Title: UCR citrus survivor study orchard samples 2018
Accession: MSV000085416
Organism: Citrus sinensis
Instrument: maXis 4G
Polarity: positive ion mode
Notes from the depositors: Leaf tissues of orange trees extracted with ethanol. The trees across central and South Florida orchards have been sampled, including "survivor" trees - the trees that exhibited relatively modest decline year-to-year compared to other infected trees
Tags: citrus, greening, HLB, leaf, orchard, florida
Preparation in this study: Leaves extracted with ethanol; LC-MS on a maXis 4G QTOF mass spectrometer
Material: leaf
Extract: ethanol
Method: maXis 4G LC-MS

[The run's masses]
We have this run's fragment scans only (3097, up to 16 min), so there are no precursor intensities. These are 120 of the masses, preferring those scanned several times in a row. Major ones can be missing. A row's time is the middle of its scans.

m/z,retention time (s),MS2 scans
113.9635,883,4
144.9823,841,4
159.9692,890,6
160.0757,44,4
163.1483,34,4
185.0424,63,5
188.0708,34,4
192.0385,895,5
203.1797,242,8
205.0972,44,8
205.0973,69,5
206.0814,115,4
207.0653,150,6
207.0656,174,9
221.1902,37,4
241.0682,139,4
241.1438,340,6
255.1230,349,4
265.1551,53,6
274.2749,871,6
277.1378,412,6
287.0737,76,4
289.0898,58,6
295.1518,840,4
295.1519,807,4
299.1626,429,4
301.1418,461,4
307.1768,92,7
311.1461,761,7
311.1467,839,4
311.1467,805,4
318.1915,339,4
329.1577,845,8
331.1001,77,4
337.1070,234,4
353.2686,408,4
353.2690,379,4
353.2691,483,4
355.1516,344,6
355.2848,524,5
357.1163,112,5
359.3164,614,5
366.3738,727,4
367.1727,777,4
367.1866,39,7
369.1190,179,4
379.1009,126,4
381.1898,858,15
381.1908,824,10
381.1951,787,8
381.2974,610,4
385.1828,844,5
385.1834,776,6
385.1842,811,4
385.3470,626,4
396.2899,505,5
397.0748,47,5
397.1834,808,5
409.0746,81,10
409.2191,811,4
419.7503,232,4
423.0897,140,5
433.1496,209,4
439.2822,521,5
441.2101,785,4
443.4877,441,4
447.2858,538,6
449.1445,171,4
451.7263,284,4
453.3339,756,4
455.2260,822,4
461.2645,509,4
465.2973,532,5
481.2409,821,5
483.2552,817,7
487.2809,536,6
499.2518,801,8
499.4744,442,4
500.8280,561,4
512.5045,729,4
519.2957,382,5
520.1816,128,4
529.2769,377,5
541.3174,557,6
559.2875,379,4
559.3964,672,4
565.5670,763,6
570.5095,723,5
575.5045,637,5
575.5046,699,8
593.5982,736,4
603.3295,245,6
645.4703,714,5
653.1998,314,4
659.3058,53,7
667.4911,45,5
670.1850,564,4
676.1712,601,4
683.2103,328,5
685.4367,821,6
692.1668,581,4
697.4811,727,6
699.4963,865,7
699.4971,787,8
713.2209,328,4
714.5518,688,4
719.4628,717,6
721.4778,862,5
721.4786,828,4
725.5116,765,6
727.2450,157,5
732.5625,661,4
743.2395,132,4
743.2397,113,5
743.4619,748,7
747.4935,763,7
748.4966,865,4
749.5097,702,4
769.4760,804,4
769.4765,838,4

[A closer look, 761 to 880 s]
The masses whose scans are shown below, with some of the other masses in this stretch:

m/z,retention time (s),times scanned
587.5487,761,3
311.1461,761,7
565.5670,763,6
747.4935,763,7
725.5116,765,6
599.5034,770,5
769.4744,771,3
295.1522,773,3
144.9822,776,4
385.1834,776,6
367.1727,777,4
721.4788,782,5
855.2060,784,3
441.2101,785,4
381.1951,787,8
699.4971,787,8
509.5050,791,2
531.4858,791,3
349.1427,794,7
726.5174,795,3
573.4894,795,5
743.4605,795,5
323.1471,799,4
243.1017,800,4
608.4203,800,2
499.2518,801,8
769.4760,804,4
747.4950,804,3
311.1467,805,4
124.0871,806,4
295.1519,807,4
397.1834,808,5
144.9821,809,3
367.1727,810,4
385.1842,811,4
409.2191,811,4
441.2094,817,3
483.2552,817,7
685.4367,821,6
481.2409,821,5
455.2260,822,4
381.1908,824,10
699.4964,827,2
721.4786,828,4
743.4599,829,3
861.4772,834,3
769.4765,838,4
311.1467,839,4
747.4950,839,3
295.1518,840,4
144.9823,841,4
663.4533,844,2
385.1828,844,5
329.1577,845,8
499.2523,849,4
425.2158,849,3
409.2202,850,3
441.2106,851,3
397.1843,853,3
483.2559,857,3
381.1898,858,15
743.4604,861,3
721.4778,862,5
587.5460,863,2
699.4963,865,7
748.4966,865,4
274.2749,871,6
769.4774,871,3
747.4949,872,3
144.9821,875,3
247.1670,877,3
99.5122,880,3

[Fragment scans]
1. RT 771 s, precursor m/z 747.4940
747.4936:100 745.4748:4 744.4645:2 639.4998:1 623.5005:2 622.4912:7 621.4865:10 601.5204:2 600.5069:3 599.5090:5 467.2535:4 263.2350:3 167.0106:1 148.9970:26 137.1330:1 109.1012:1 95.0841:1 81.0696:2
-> Likely formula C41H73O8P ([M+Na]+, ion C41H73NaO8P+). Confidence 0.97. Likely class: Glycerophospholipids.
Assigned peaks:
- 747.4936 = C41H73NaO8P+ (precursor)
- 639.4998 = C41H67O5+
- 623.5005 = C39H68NaO4+ (loss of C2H5O4P)
- 601.5204 = C39H69O4+ (loss of C2H4NaO4P)
- 263.2350 = C16H32NaO+
- 148.9970 = C2H7NaO4P+
- 137.1330 = C10H17+
- 81.0696 = C6H9+

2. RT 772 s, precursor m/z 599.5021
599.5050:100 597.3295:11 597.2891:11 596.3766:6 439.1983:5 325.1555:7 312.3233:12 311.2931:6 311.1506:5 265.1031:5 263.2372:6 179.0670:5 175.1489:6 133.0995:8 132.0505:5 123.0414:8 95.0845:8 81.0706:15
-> Tentative composition C39H67O4+.

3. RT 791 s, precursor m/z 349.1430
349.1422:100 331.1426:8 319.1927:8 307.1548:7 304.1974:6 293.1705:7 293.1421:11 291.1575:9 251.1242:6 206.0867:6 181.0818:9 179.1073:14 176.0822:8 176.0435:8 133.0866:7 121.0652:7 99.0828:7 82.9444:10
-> Tentative composition C20H22NaO4+. A better scan would help confirm this.

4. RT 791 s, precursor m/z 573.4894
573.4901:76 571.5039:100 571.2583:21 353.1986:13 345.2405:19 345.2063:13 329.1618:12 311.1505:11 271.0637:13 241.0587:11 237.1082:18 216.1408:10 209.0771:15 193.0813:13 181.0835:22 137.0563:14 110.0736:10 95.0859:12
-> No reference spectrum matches. No formula scored well. Fragments with one fitting formula: 95.0859 C7H11+.

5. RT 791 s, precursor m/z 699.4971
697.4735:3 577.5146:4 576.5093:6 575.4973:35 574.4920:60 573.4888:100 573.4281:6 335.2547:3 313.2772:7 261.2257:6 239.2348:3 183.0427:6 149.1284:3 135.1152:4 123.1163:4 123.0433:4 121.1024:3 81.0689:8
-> [M+H]+ of C39H71O8P; a weak lead is CCCCCC=CCC=CCCCCCCCC(=O)OC(COC(=O)CCCCCCCC=CCCCCCC)COP(=O)(O)OCC or something close to it. Confidence 0.70. Likely class: Glycerophospholipids. A better scan would help confirm this.
Chance of each structure for C39H71O8P [M+H]+:
- CCCCCC=CCC=CCCCCCCCC(=O)OC(COC(=O)CCCCCCCC=CCCCCCC)COP(=O)(O)OCC: 17%
- CCC=CCC=CCC=CCCCCCCCC(=O)OC(COC(=O)CCCCCCCCCCCCCCC)COP(=O)(O)OCC: 8%
- CCCCC=CCC=CCCCCCCCC(=O)OC(COC(=O)CCCCCCCC=CCCCCCCC)COP(=O)(O)OCC: 6%
- CCC=CCC=CCC=CCCCCCCCCCC(=O)OC(COC(=O)CCCCCCCCCCCCC)COP(=O)(O)OCC: 5%
- CCCC=CCCCCCCCC(=O)OCC(COP(=O)(O)OCC)OC(=O)CCCCCCCCCC=CCC=CCCCCCC: 4%
- none of these: 60%
Assigned peaks:
- 573.4888 = C37H65O4+ (loss of C2H7O4P)
- 573.4281 = C32H62O6P+ (loss of C7H10O2)
- 123.1163 = C9H15+

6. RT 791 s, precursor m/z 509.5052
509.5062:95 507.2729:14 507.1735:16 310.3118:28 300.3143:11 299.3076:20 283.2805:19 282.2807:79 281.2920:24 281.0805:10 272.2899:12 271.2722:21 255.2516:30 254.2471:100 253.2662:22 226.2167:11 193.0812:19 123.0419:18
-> Tentative composition C32H65N2O2+. A better scan would help confirm this.

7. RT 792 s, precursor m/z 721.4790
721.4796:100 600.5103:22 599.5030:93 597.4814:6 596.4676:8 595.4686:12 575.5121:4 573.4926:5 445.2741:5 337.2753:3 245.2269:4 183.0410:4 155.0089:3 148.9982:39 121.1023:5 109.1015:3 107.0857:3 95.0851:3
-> Likely formula C39H71O8P ([M+Na]+, ion C39H71NaO8P+). Confidence 0.86.
Assigned peaks:
- 721.4796 = C39H71NaO8P+ (precursor)
- 599.5030 = C37H68NaO4+ (loss of C2H3O4P)
- 148.9982 = C2H7NaO4P+

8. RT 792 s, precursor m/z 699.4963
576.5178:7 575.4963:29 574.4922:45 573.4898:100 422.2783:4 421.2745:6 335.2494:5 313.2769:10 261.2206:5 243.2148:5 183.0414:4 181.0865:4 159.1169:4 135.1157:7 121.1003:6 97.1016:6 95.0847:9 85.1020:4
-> [M+H]+ of C39H71O8P; a weak lead is CCCCCC=CCC=CCCCCCCCC(=O)OC(COC(=O)CCCCCCCC=CCCCCCC)COP(=O)(O)OCC or something close to it. Confidence 0.70. Likely class: Glycerophospholipids. A better scan would help confirm this.
Chance of each structure for C39H71O8P [M+H]+:
- CCCCCC=CCC=CCCCCCCCC(=O)OC(COC(=O)CCCCCCCC=CCCCCCC)COP(=O)(O)OCC: 17%
- CCC=CCC=CCC=CCCCCCCCC(=O)OC(COC(=O)CCCCCCCCCCCCCCC)COP(=O)(O)OCC: 8%
- CCCCC=CCC=CCCCCCCCC(=O)OC(COC(=O)CCCCCCCC=CCCCCCCC)COP(=O)(O)OCC: 6%
- CCC=CCC=CCC=CCCCCCCCCCC(=O)OC(COC(=O)CCCCCCCCCCCCC)COP(=O)(O)OCC: 5%
- CCCC=CCCCCCCCC(=O)OCC(COP(=O)(O)OCC)OC(=O)CCCCCCCCCC=CCC=CCCCCCC: 4%
- none of these: 60%
Assigned peaks:
- 573.4898 = C37H65O4+ (loss of C2H7O4P)
- 261.2206 = C18H29O+
- 183.0414 = C5H12O5P+
- 181.0865 = C10H13O3+
- 121.1003 = C9H13+
- 97.1016 = C7H13+
- 95.0847 = C7H11+
- 85.1020 = C6H13+

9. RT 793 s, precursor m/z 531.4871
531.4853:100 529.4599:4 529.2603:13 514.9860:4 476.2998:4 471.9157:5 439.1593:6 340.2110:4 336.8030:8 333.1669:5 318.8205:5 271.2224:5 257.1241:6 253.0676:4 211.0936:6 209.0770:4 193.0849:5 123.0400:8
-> Tentative composition C32H64N2NaO2+. Another ion of the same compound would help confirm this.

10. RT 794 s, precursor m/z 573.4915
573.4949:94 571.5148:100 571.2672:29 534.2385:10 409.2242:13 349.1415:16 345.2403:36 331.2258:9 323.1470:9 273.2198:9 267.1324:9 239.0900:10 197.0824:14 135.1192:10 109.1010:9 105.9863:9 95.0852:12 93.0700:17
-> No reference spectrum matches. No formula scored well. Fragments with one fitting formula: 109.1010 C8H13+, 95.0852 C7H11+, 93.0700 C7H9+.

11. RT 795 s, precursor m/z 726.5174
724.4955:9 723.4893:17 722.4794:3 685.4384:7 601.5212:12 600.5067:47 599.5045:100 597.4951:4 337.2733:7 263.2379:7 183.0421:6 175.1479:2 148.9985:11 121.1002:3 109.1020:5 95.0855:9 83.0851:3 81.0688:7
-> Tentative composition C41H74O8P+. What was isolated is the M+1 isotope of that ion. Confidence 0.56.

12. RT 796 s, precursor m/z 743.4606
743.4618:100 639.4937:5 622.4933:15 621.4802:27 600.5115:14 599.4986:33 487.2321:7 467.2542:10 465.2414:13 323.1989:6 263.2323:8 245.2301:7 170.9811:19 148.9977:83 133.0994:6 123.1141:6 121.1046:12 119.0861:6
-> Tentative composition C41H69NaO8P+. A better scan would help confirm this. Confidence 0.73.
Chance of each structure for C41H69O8P [M+Na]+:
- CCC=CCC=CCC=CCCCCCCCC(=O)OCC(COP(=O)(O)OCC)OC(=O)CCCCCCCC=CCC=CCC=CCC: 9%
- CCC=CCC=CCC=CCC=CCCCCC(=O)OC(COC(=O)CCCCCCCC=CCC=CCCCCC)COP(=O)(O)OCC: 6%
- CCC=CCC=CCC=CCC=CCCC(=O)OC(COC(=O)CCCCCCCCCC=CCC=CCCCCC)COP(=O)(O)OCC: 6%
- CCC=CCC=CCC=CCCCCCCCCCC(=O)OC(COC(=O)CCCCCC=CCC=CCC=CCC)COP(=O)(O)OCC: 6%
- CCC=CCC=CCC=CCC=CCCCCCCC(=O)OC(COC(=O)CCCCCCCC=CCC=CCCC)COP(=O)(O)OCC: 5%
- none of these: 68%
Assigned peaks:
- 743.4618 = C41H69NaO8P+ (precursor)
- 639.4937 = C39H68NaO5+ (loss of C2HO3P)
- 622.4933 = C39H67NaO4+•
- 465.2414 = C25H38O6P+
- 170.9811 = C4H5NaO4P+
- 148.9977 = C2H7NaO4P+
- 119.0861 = C9H11+

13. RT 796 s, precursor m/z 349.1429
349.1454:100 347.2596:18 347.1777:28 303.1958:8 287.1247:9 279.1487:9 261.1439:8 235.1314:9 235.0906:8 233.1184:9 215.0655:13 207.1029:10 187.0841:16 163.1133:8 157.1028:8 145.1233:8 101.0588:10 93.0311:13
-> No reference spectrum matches. No formula scored well.

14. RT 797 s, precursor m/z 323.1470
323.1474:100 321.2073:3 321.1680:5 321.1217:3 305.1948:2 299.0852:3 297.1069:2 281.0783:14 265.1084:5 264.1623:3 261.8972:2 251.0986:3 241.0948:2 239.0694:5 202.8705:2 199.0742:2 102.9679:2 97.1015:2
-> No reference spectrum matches. No formula scored well. Fragments with one fitting formula: 97.1015 C7H13+.

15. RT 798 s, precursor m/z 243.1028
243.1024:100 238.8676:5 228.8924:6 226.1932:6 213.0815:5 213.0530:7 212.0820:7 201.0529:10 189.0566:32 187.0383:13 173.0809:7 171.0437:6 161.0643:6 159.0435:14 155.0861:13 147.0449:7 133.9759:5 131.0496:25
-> Tentative composition C15H15O3+. A better scan would help confirm this.

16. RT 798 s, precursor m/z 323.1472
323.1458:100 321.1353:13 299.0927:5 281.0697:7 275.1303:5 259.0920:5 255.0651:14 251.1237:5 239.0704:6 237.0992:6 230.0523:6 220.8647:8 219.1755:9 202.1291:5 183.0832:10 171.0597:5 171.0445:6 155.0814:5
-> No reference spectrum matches. No formula scored well. Fragments with one fitting formula: 155.0814 C7H11N2O2+.

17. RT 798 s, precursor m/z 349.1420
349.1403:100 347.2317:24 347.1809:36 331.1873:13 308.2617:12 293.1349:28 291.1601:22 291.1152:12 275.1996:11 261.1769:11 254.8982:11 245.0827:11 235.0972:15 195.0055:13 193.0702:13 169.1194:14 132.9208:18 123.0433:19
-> Tentative composition C20H22NaO4+. A better scan would help confirm this.

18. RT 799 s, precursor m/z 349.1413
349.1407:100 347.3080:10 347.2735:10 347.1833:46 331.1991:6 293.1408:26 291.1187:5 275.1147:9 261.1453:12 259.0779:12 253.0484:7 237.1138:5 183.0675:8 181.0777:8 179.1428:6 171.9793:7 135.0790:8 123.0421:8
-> Tentative composition C20H22NaO4+. A better scan would help confirm this.

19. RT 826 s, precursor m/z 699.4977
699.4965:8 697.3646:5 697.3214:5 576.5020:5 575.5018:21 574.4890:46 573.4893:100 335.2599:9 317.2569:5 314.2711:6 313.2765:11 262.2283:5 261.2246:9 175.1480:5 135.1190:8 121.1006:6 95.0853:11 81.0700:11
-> CCC=CCC=CCC=CCCCCCCCC(=O)OC(COC(=O)CCCCCCCCCCCCCCC)COP(=O)(O)OCC or a close isomer (C39H71O8P, [M+H]+). Confidence 0.95. Likely class: Glycerophospholipids.
Chance of each structure for C39H71O8P [M+H]+:
- CCC=CCC=CCC=CCCCCCCCC(=O)OC(COC(=O)CCCCCCCCCCCCCCC)COP(=O)(O)OCC: 29%
- CCCCC=CCC=CCCCCCCCC(=O)OC(COC(=O)CCCCCCCC=CCCCCCCC)COP(=O)(O)OCC: 4%
- CCC=CCC=CCC=CCCCCCCCC(=O)OCC(COP(=O)(O)OCC)OC(=O)CCCCCCCCCCCCCCC (in silico): 3%
- none of these: 64%
Assigned peaks:
- 699.4965 = C39H72O8P+ (precursor)
- 575.5018 = C37H67O4+ (loss of C2H5O4P)
- 573.4893 = C37H65O4+ (loss of C2H7O4P)
- 175.1480 = C13H19+
- 121.1006 = C9H13+
- 95.0853 = C7H11+
- 81.0700 = C6H9+

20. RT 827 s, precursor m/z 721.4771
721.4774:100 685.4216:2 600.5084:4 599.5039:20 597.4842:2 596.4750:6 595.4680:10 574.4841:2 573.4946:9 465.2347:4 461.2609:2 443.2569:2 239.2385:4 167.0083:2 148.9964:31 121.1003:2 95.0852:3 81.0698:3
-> Elutes with scan 19, and together they fit one molecule, C39H71O8P, as [M+H]+ there and [M+Na]+ here. The ion is then C39H71NaO8P+.
Assigned peaks:
- 721.4774 = C39H71NaO8P+ (precursor)
- 597.4842 = C37H66NaO4+ (loss of C2H5O4P)
- 443.2569 = C23H40O6P+
- 167.0083 = C2H9NaO5P+
- 148.9964 = C2H7NaO4P+
- 121.1003 = C9H13+
- 95.0852 = C7H11+
- 81.0698 = C6H9+

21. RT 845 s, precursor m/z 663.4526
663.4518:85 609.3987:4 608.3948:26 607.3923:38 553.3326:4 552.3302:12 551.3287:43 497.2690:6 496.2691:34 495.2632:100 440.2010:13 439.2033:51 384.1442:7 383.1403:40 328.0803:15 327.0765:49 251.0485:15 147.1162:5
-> Putatively Tris(2,4-di-tert-butylphenyl)phosphate (C42H63O4P, [M+H]+): c1cc(OP(=O)(Oc2ccc(C(C)(C)C)cc2C(C)(C)C)Oc2ccc(C(C)(C)C)cc2C(C)(C)C)c(C(C)(C)C)cc1C(C)(C)C. Class: Organic acids and derivatives > Organic phosphoric acids and derivatives.
Assigned peaks:
- 663.4518 = C42H64O4P+ (precursor)
- 607.3923 = C38H56O4P+ (loss of C4H8)
- 551.3287 = C34H48O4P+ (loss of C8H16)
- 439.2033 = C26H32O4P+
- 383.1403 = C22H24O4P+
- 327.0765 = C18H16O4P+

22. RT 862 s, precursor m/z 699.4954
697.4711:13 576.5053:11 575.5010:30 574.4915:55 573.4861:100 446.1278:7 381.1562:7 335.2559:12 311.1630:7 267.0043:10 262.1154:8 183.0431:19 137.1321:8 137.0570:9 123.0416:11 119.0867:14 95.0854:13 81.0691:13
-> Likely formula C39H71O8P ([M+H]+, ion C39H72O8P+). Confidence 0.75. Likely class: Glycerophospholipids.
Chance of each structure for C39H71O8P [M+H]+:
- CCCC=CCC=CCCCCCCCC(=O)OC(COC(=O)CCCCCCCC=CCCCCCCCC)COP(=O)(O)OCC: 9%
- CCC=CCC=CCC=CCCCCCCCCCC(=O)OC(COC(=O)CCCCCCCCCCCCC)COP(=O)(O)OCC: 9%
- CCC=CCC=CCC=CCCCCCCCC(=O)OC(COC(=O)CCCCCCCCCCCCCCC)COP(=O)(O)OCC: 8%
- CCCCC=CCC=CCCCCCCCC(=O)OC(COC(=O)CCCCCCCC=CCCCCCCC)COP(=O)(O)OCC: 8%
- CCCC=CCCCCCCCC(=O)OCC(COP(=O)(O)OCC)OC(=O)CCCCCCCCCC=CCC=CCCCCCC: 5%
- none of these: 61%
Assigned peaks:
- 575.5010 = C37H67O4+ (loss of C2H5O4P)
- 573.4861 = C37H65O4+ (loss of C2H7O4P)
- 183.0431 = C12H7O2+
- 137.1321 = C10H17+
- 95.0854 = C7H11+
- 81.0691 = C6H9+

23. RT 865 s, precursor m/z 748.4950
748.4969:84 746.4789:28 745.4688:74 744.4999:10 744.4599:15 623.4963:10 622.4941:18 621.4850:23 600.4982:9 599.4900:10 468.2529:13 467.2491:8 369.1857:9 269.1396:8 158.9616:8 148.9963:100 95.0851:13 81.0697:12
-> Tentative composition C41H73NaO8P+. What was isolated is the M+1 isotope of that ion.

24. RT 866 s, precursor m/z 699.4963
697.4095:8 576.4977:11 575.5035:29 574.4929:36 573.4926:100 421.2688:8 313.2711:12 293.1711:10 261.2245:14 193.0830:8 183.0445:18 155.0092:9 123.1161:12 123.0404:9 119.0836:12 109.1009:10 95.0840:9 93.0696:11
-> Composition C39H72O8P+; not identified further.

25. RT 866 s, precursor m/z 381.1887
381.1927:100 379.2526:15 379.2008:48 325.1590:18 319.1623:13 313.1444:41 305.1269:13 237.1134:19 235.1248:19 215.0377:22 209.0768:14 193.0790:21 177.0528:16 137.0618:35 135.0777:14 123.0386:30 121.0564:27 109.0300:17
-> Tentative composition C20H29O7+. A better scan would help confirm this. Much of the strong signal is not assigned to this ion.

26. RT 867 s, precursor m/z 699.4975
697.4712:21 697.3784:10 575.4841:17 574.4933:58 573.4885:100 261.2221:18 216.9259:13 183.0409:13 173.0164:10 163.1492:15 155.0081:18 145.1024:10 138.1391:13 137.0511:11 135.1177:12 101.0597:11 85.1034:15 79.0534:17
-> Tentative composition C39H72O8P+. Confidence 0.86. Likely class: Glycerophospholipids.
Chance of each structure for C39H71O8P [M+H]+:
- CCCCC=CCC=CCCCCCCCC(=O)OC(COC(=O)CCCCCCCC=CCCCCCCC)COP(=O)(O)OCC: 14%
- CCC=CCC=CCC=CCCCCCCCC(=O)OC(COC(=O)CCCCCCCCCCCCCCC)COP(=O)(O)OCC: 10%
- CCCCCC=CCCCCCCCC(=O)OCC(COP(=O)(O)OCC)OC(=O)CCCCCCCC=CCC=CCCCCCC: 7%
- CCCCCC=CCC=CCCCCCCCC(=O)OC(COC(=O)CCCCCCCC=CCCCCCC)COP(=O)(O)OCC: 7%
- CCCC=CCC=CCCCCCCCC(=O)OC(COC(=O)CCCCCCCC=CCCCCCCCC)COP(=O)(O)OCC: 6%
- none of these: 56%
Assigned peaks:
- 574.4933 = C37H66O4+•
- 573.4885 = C37H65O4+ (loss of C2H7O4P)
- 261.2221 = C18H29O+
- 183.0409 = C5H12O5P+
- 135.1177 = C10H15+
- 101.0597 = C5H9O2+
- 79.0534 = C6H7+

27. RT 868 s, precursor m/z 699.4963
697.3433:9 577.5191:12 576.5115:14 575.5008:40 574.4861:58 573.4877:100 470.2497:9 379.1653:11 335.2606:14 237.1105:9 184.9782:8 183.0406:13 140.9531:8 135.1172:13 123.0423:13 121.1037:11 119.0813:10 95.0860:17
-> Likely formula C39H71O8P ([M+H]+, ion C39H72O8P+). Confidence 0.75. Likely class: Glycerophospholipids.
Chance of each structure for C39H71O8P [M+H]+:
- CCCCC=CCC=CCCCCCCCC(=O)OC(COC(=O)CCCCCCCC=CCCCCCCC)COP(=O)(O)OCC: 14%
- CCCCC=CCCCCCCCC(=O)OCC(COP(=O)(O)OCC)OC(=O)CCCCCCCCCC=CCC=CCCCCC: 10%
- CCCC=CCCCCCCCC(=O)OCC(COP(=O)(O)OCC)OC(=O)CCCCCCCCCC=CCC=CCCCCCC: 10%
- CCC=CCC=CCC=CCCCCCCCC(=O)OC(COC(=O)CCCCCCCCCCCCCCC)COP(=O)(O)OCC: 8%
- CCCCCC=CCCCCCCCC(=O)OCC(COP(=O)(O)OCC)OC(=O)CCCCCCCC=CCC=CCCCCCC: 7%
- none of these: 51%
Assigned peaks:
- 577.5191 = C37H69O4+ (loss of C2H3O4P)
- 576.5115 = C37H68O4+•
- 575.5008 = C37H67O4+ (loss of C2H5O4P)
- 573.4877 = C37H65O4+ (loss of C2H7O4P)
- 379.1653 = C20H28O5P+
- 135.1172 = C10H15+
- 95.0860 = C7H11+

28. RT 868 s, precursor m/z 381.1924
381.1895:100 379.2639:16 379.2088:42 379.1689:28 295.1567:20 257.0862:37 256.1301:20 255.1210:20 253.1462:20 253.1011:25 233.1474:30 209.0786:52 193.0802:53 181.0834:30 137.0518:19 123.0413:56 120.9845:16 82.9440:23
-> Tentative composition C20H29O7+. A better scan would help confirm this. Much of the strong signal is not assigned to this ion.

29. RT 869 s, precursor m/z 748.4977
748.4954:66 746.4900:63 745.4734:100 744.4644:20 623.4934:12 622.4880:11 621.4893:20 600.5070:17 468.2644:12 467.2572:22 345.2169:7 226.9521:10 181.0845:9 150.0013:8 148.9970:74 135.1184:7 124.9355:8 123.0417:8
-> Composition C41H73NaO8P+; not identified further. What was isolated is the M+1 isotope of that ion.

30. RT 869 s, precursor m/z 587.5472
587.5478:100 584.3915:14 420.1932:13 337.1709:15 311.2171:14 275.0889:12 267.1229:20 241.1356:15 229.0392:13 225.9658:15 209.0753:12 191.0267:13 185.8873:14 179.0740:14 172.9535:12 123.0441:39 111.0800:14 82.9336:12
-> Tentative composition C36H72N2NaO2+. Another ion of the same compound would help confirm this.

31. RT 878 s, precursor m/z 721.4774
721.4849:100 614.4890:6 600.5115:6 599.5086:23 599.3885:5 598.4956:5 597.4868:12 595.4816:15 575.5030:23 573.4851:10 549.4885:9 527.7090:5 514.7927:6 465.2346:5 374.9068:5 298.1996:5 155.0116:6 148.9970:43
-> This mass peaks at the same time as that of scan 22, and together they fit one molecule, C39H71O8P, as [M+H]+ there and [M+Na]+ here. Without that clue: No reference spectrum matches. No formula scored well.

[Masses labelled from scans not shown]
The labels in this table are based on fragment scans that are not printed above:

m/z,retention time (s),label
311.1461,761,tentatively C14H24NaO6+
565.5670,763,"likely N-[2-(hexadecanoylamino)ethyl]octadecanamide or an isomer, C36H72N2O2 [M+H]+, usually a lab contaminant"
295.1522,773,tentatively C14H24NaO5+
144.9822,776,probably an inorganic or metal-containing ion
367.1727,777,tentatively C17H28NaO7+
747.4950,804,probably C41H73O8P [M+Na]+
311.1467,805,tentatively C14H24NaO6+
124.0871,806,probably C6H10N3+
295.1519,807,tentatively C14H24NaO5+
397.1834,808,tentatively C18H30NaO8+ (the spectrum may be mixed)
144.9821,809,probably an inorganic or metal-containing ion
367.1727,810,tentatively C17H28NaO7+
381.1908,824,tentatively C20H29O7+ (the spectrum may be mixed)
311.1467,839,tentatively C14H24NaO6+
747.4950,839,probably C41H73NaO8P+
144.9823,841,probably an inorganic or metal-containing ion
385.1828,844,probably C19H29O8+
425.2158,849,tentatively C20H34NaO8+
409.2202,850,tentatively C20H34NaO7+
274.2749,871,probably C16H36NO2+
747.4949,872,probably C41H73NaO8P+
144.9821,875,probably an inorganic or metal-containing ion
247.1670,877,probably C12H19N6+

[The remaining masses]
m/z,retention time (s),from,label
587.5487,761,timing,"probably [M+Na]+ of the molecule that gives 565.5670 (likely N-[2-(hexadecanoylamino)ethyl]octadecanamide or an isomer), usually a lab contaminant"
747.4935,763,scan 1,probably C41H73O8P [M+Na]+
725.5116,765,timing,probably [M+H]+ of the molecule that gives 747.4935 (C41H73O8P)
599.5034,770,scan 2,tentatively C39H67O4+
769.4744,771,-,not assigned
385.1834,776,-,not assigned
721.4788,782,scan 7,probably C39H71O8P [M+Na]+
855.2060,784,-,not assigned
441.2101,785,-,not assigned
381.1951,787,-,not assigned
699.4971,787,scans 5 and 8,"tentatively CCCCCC=CCC=CCCCCCCCC(=O)OC(COC(=O)CCCCCCCC=CCCCCCC)COP(=O)(O)OCC or an isomer, C39H71O8P [M+H]+"
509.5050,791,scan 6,tentatively C32H65N2O2+
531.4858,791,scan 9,tentatively C32H64N2NaO2+
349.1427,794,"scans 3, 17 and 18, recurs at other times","tentatively C20H22NaO4+ (perhaps background, or a peak's tail)"
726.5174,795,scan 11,perhaps an isotope peak of C41H74O8P+
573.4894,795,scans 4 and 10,not assigned
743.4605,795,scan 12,tentatively C41H69NaO8P+
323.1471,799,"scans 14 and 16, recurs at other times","not assigned (perhaps background, or a peak's tail)"
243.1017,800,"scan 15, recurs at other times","tentatively C15H15O3+ (perhaps background, or a peak's tail)"
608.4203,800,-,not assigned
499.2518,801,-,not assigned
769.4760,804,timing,probably [M+2Na-H]+ of the molecule that gives 747.4950 (C41H73O8P)
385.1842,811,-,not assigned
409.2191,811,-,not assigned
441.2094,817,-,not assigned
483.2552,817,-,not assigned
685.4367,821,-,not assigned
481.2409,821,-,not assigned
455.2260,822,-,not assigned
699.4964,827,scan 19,"CCC=CCC=CCC=CCCCCCCCC(=O)OC(COC(=O)CCCCCCCCCCCCCCC)COP(=O)(O)OCC or an isomer, C39H71O8P [M+H]+"
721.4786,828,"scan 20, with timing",probably [M+Na]+ of the molecule that gives 699.4964 (C39H71O8P)
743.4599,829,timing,probably [M+2Na-H]+ of the molecule that gives 699.4964 (C39H71O8P)
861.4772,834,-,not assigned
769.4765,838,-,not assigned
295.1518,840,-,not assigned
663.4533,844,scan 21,"putatively Tris(2,4-di-tert-butylphenyl)phosphate, C42H63O4P [M+H]+, usually a lab contaminant"
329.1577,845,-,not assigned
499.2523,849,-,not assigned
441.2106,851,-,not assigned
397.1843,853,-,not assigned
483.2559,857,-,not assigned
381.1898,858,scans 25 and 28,tentatively C20H29O7+ (the spectrum may be mixed)
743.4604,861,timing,probably [M+2Na-H]+ of the molecule that gives 699.4963 (C39H71O8P)
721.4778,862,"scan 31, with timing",probably [M+Na]+ of the molecule that gives 699.4963 (C39H71O8P)
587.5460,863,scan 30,tentatively C36H72N2NaO2+
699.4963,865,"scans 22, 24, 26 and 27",probably C39H71O8P [M+H]+
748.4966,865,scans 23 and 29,perhaps an isotope peak of C41H73NaO8P+
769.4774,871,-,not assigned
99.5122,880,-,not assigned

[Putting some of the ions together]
- At 763 s, 2 masses probably come from one molecule, likely N-[2-(hexadecanoylamino)ethyl]octadecanamide or an isomer (C36H72N2O2), usually a lab contaminant: 565.5670 [M+H]+ and 587.5487 [M+Na]+.
- At 763 s, 2 masses probably come from one molecule, C41H73O8P: 747.4935 [M+Na]+ and 725.5116 [M+H]+.
- At 804 s, 2 masses probably come from one molecule, C41H73O8P: 747.4950 [M+Na]+ and 769.4760 [M+2Na-H]+.
- At 827 s, 3 masses probably come from one molecule, CCC=CCC=CCC=CCCCCCCCC(=O)OC(COC(=O)CCCCCCCCCCCCCCC)COP(=O)(O)OCC or an isomer (C39H71O8P): 699.4964 [M+H]+, 721.4786 [M+Na]+ and 743.4599 [M+2Na-H]+.
- At 865 s, 3 masses probably come from one molecule, C39H71O8P: 699.4963 [M+H]+, 721.4778 [M+Na]+ and 743.4604 [M+2Na-H]+.